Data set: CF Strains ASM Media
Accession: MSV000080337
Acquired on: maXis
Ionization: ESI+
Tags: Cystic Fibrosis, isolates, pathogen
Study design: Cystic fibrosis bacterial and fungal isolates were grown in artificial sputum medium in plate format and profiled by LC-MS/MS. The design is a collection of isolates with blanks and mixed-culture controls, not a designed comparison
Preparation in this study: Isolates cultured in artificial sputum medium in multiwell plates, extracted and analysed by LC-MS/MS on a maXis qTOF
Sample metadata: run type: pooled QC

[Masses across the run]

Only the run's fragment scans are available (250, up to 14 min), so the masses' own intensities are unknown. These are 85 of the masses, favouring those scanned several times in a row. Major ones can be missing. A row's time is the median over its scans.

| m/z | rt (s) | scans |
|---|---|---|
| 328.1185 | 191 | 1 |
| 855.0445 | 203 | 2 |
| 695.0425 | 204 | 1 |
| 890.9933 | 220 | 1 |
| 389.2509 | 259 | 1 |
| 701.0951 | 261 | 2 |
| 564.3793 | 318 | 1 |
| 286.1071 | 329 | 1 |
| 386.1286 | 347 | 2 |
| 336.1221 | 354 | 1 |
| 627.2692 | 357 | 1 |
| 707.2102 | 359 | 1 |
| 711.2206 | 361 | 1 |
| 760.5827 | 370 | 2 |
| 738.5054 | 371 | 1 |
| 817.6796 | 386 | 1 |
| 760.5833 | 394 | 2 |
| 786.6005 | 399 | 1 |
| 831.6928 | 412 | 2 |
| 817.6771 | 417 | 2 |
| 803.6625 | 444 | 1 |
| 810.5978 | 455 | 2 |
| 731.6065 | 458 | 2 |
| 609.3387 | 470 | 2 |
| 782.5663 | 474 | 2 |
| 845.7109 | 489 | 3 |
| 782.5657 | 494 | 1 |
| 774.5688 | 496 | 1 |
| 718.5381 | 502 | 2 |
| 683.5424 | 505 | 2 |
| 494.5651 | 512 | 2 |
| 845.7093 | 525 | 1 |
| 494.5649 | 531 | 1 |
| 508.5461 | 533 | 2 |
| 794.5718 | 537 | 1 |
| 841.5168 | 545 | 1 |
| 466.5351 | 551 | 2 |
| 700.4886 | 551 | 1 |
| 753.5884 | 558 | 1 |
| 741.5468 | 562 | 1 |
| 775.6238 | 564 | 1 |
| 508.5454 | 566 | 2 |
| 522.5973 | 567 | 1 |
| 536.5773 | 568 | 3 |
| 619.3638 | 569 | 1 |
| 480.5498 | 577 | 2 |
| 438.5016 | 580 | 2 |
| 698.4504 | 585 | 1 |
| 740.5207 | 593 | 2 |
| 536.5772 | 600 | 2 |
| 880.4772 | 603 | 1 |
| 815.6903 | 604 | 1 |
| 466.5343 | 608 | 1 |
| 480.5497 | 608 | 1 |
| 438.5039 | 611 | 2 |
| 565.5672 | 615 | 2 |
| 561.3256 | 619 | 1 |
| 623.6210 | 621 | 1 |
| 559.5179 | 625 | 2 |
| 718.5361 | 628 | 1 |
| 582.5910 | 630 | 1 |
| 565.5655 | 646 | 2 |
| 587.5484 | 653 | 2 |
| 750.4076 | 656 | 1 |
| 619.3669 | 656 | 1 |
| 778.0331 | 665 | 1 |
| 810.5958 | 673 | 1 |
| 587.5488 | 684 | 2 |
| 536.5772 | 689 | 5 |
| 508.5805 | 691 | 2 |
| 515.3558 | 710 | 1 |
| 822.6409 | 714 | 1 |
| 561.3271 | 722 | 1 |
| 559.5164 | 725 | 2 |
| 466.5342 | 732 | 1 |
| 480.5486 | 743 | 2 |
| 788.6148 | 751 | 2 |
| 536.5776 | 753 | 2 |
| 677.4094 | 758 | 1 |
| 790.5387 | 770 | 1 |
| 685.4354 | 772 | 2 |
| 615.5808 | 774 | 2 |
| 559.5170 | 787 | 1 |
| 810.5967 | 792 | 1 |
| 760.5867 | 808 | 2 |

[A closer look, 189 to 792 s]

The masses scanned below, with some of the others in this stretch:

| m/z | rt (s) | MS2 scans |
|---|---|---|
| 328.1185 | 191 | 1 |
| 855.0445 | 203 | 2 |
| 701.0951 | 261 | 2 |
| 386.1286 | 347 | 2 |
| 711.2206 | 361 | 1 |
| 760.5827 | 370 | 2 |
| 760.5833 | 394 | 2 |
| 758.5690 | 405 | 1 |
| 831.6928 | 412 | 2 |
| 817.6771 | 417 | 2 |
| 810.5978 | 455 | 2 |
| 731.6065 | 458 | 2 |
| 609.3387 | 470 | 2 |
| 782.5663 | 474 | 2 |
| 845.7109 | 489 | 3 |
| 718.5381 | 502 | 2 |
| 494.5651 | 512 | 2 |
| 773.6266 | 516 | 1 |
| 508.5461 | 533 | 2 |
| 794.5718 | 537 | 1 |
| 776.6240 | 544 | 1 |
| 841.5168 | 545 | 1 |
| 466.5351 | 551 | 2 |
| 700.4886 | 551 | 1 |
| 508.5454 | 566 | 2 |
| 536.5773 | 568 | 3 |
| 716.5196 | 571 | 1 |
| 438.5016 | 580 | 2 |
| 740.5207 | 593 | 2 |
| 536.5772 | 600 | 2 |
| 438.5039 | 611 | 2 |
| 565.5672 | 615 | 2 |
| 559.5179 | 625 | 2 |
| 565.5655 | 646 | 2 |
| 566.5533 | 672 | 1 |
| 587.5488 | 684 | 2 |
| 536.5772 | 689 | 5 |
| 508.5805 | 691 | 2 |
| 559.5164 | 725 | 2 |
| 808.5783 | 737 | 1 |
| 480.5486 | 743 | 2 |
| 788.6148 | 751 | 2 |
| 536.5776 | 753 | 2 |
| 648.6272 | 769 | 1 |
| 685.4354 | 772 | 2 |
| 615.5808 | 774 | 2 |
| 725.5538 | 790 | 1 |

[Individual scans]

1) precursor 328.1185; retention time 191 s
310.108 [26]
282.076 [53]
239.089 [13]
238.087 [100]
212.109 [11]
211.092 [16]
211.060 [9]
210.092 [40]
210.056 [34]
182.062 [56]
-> C18H18NO5+; most likely C18H17NO5 as [M+H]+. No structure assigned.
Assigned peaks:
m/z 210.056 C13H8NO2+
m/z 210.092 C14H12NO+
m/z 238.087 C15H12NO2+ (C3H6O3 lost)
m/z 282.076 C16H12NO4+ (C2H6O lost)
m/z 310.108 C18H16NO4+ (H2O lost)

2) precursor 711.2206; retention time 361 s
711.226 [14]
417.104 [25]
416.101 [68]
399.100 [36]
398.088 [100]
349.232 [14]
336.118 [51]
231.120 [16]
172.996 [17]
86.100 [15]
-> Ranked ion formulas (unconfirmed): C26H39N4O19+, score 0.20.

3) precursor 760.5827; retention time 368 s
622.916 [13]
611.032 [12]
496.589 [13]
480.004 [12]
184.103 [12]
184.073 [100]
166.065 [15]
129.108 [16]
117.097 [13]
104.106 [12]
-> [M+H]+ of PC 34:1, C42H82NO8P (rule-based lipid annotation).
Assigned peaks:
m/z 166.065 C12H8N+
m/z 184.073 C5H15NO4P+

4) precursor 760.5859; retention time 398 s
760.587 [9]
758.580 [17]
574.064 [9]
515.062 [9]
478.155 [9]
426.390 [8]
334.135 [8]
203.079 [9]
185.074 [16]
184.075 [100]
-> PC 34:1, C42H82NO8P, [M+H]+; phosphatidylcholine by its class-specific fragments.

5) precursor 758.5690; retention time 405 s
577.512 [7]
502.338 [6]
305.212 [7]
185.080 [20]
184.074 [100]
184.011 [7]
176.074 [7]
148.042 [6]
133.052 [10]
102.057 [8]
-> Level 3: PC 34:2 | C42H80NO8P | [M+H]+. Only the total of carbons and double bonds is known.
Assigned peaks:
m/z 305.212 C19H29O3+

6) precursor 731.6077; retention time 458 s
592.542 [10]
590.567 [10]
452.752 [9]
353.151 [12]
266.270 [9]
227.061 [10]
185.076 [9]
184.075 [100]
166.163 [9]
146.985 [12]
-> The ion is C41H84N2O6P+. Likely class: Sphingolipids.
Assigned peaks:
m/z 146.985 C4H4O4P+
m/z 184.075 C12H10NO+
m/z 592.542 C34H75NO4P+

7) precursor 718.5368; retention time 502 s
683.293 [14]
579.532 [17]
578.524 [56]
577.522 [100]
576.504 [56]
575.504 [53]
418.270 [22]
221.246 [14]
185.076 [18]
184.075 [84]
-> The ion is C39H77NO8P+. Likely class: Glycerophospholipids.
Assigned peaks:
m/z 418.270 C21H41NO5P+
m/z 575.504 C37H67O4+
m/z 577.522 C37H69O4+
m/z 578.524 C33H73NO4P+
m/z 579.532 C37H71O4+

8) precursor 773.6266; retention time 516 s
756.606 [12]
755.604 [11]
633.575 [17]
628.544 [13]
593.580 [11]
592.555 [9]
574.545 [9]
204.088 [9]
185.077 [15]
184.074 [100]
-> Not annotated.

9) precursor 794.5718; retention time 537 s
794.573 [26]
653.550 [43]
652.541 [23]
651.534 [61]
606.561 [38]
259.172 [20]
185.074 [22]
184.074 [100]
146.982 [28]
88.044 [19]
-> Ion formula probably C45H81NO8P+.
Assigned peaks:
m/z 184.074 C5H15NO4P+
m/z 652.541 C39H75NO4P+
m/z 653.550 C43H73O4+
m/z 794.573 C45H81NO8P+ precursor

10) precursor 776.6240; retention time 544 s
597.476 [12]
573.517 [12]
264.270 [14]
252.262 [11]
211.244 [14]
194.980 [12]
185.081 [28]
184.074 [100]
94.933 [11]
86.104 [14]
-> Ion formula probably C43H87NO8P+. A better scan would help confirm this.

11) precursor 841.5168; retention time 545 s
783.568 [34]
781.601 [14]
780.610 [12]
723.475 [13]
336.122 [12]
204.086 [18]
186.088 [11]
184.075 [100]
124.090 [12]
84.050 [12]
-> Ion formula probably C48H75NO9P+. The selected precursor is its M+1 isotope peak.

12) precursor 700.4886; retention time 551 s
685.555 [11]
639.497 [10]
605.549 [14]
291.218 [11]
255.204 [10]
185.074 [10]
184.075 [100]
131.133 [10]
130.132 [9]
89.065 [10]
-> Fragments are those of a phosphatidylcholine. Mass fits PC 30:3, C38H70NO8P, as [M+H]+.
Assigned peaks:
m/z 184.075 C12H10NO+
m/z 291.218 C15H31O5+

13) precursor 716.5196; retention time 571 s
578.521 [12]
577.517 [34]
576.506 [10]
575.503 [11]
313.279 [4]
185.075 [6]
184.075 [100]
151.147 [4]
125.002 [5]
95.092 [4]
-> The ion is C39H75NO8P+.
Assigned peaks:
m/z 575.503 C37H67O4+
m/z 577.517 C37H69O4+

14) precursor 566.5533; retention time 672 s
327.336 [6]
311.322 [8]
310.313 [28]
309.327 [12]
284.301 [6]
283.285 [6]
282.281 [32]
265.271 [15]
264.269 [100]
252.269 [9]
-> Cer 18:1;O2/18:0, C36H71NO3, [M+H]+; ceramide by its class-specific fragments.
Assigned peaks:
m/z 252.269 C17H34N+
m/z 264.269 C18H34N+
m/z 282.281 C18H36NO+
m/z 310.313 C20H40NO+

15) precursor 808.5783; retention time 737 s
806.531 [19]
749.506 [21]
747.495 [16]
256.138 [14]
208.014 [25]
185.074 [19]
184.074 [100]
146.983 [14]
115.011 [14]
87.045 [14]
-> Ion formula probably C44H84NNaO8P+. This ion alone may not settle the call.
Assigned peaks:
m/z 87.045 C4H7O2+
m/z 208.014 C7H8NNaO3P+
m/z 749.506 C41H75NaO8P+ (C3H9N lost)

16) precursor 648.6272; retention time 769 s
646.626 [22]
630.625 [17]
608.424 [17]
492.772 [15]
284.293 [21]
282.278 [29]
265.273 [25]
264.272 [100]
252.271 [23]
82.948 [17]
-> Cer 18:1;O2/24:1, C42H81NO3, [M+H]+; ceramide by its class-specific fragments.
Assigned peaks:
m/z 282.278 C18H36NO+
m/z 284.293 C18H38NO+

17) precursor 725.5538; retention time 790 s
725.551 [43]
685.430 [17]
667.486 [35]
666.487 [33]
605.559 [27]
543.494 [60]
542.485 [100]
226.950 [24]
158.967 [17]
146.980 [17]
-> Tentatively the lipid SM 34:1;O2 (C39H79N2O6P, [M+Na]+).

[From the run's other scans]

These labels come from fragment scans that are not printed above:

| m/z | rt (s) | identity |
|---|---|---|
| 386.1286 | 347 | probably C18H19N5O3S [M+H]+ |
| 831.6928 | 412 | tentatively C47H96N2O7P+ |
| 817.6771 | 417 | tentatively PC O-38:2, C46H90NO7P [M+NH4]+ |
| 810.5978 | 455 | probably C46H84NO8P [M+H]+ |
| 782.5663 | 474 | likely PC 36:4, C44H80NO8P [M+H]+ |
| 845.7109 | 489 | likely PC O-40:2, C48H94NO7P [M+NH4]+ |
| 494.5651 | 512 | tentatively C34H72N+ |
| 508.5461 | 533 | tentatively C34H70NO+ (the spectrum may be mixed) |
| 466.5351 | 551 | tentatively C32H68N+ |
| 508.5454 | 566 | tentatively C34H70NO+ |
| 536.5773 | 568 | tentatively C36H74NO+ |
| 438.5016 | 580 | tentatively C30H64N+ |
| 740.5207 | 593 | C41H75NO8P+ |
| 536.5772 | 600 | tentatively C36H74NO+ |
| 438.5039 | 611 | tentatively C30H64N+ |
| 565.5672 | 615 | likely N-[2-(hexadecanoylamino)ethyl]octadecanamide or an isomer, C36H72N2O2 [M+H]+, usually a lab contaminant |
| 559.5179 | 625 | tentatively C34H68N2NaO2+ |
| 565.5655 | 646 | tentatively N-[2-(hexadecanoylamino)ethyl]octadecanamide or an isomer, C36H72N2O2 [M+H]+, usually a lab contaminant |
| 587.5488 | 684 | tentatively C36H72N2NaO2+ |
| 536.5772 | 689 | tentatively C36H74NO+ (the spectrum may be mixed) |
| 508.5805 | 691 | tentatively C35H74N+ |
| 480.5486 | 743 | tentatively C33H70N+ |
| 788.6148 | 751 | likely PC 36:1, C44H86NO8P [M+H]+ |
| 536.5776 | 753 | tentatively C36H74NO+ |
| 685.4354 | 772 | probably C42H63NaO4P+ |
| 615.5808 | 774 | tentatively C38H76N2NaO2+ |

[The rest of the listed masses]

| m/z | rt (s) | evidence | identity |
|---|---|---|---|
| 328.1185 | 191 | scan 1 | probably C18H17NO5 [M+H]+ |
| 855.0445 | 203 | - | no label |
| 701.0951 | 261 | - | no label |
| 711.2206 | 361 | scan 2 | no label |
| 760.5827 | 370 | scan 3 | PC 34:1, C42H82NO8P [M+H]+ |
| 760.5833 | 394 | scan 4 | PC 34:1, C42H82NO8P [M+H]+ |
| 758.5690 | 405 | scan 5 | PC 34:2, C42H80NO8P [M+H]+ |
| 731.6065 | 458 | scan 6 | C41H84N2O6P+ |
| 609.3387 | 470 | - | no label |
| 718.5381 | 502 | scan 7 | C39H77NO8P+ |
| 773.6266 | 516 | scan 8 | no label |
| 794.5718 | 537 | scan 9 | tentatively C45H81NO8P+ |
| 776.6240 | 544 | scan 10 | tentatively C43H87NO8P+ |
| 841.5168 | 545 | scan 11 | perhaps an isotope peak of C48H75NO9P+ |
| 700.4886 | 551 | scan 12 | PC 30:3, C38H70NO8P [M+H]+ |
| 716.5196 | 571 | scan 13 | C39H75NO8P+ |
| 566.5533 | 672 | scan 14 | Cer 18:1;O2/18:0, C36H71NO3 [M+H]+ |
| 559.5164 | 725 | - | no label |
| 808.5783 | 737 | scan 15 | tentatively C44H84NNaO8P+ |
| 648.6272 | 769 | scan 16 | Cer 18:1;O2/24:1, C42H81NO3 [M+H]+ |
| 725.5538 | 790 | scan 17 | tentatively SM 34:1;O2, C39H79N2O6P [M+Na]+ |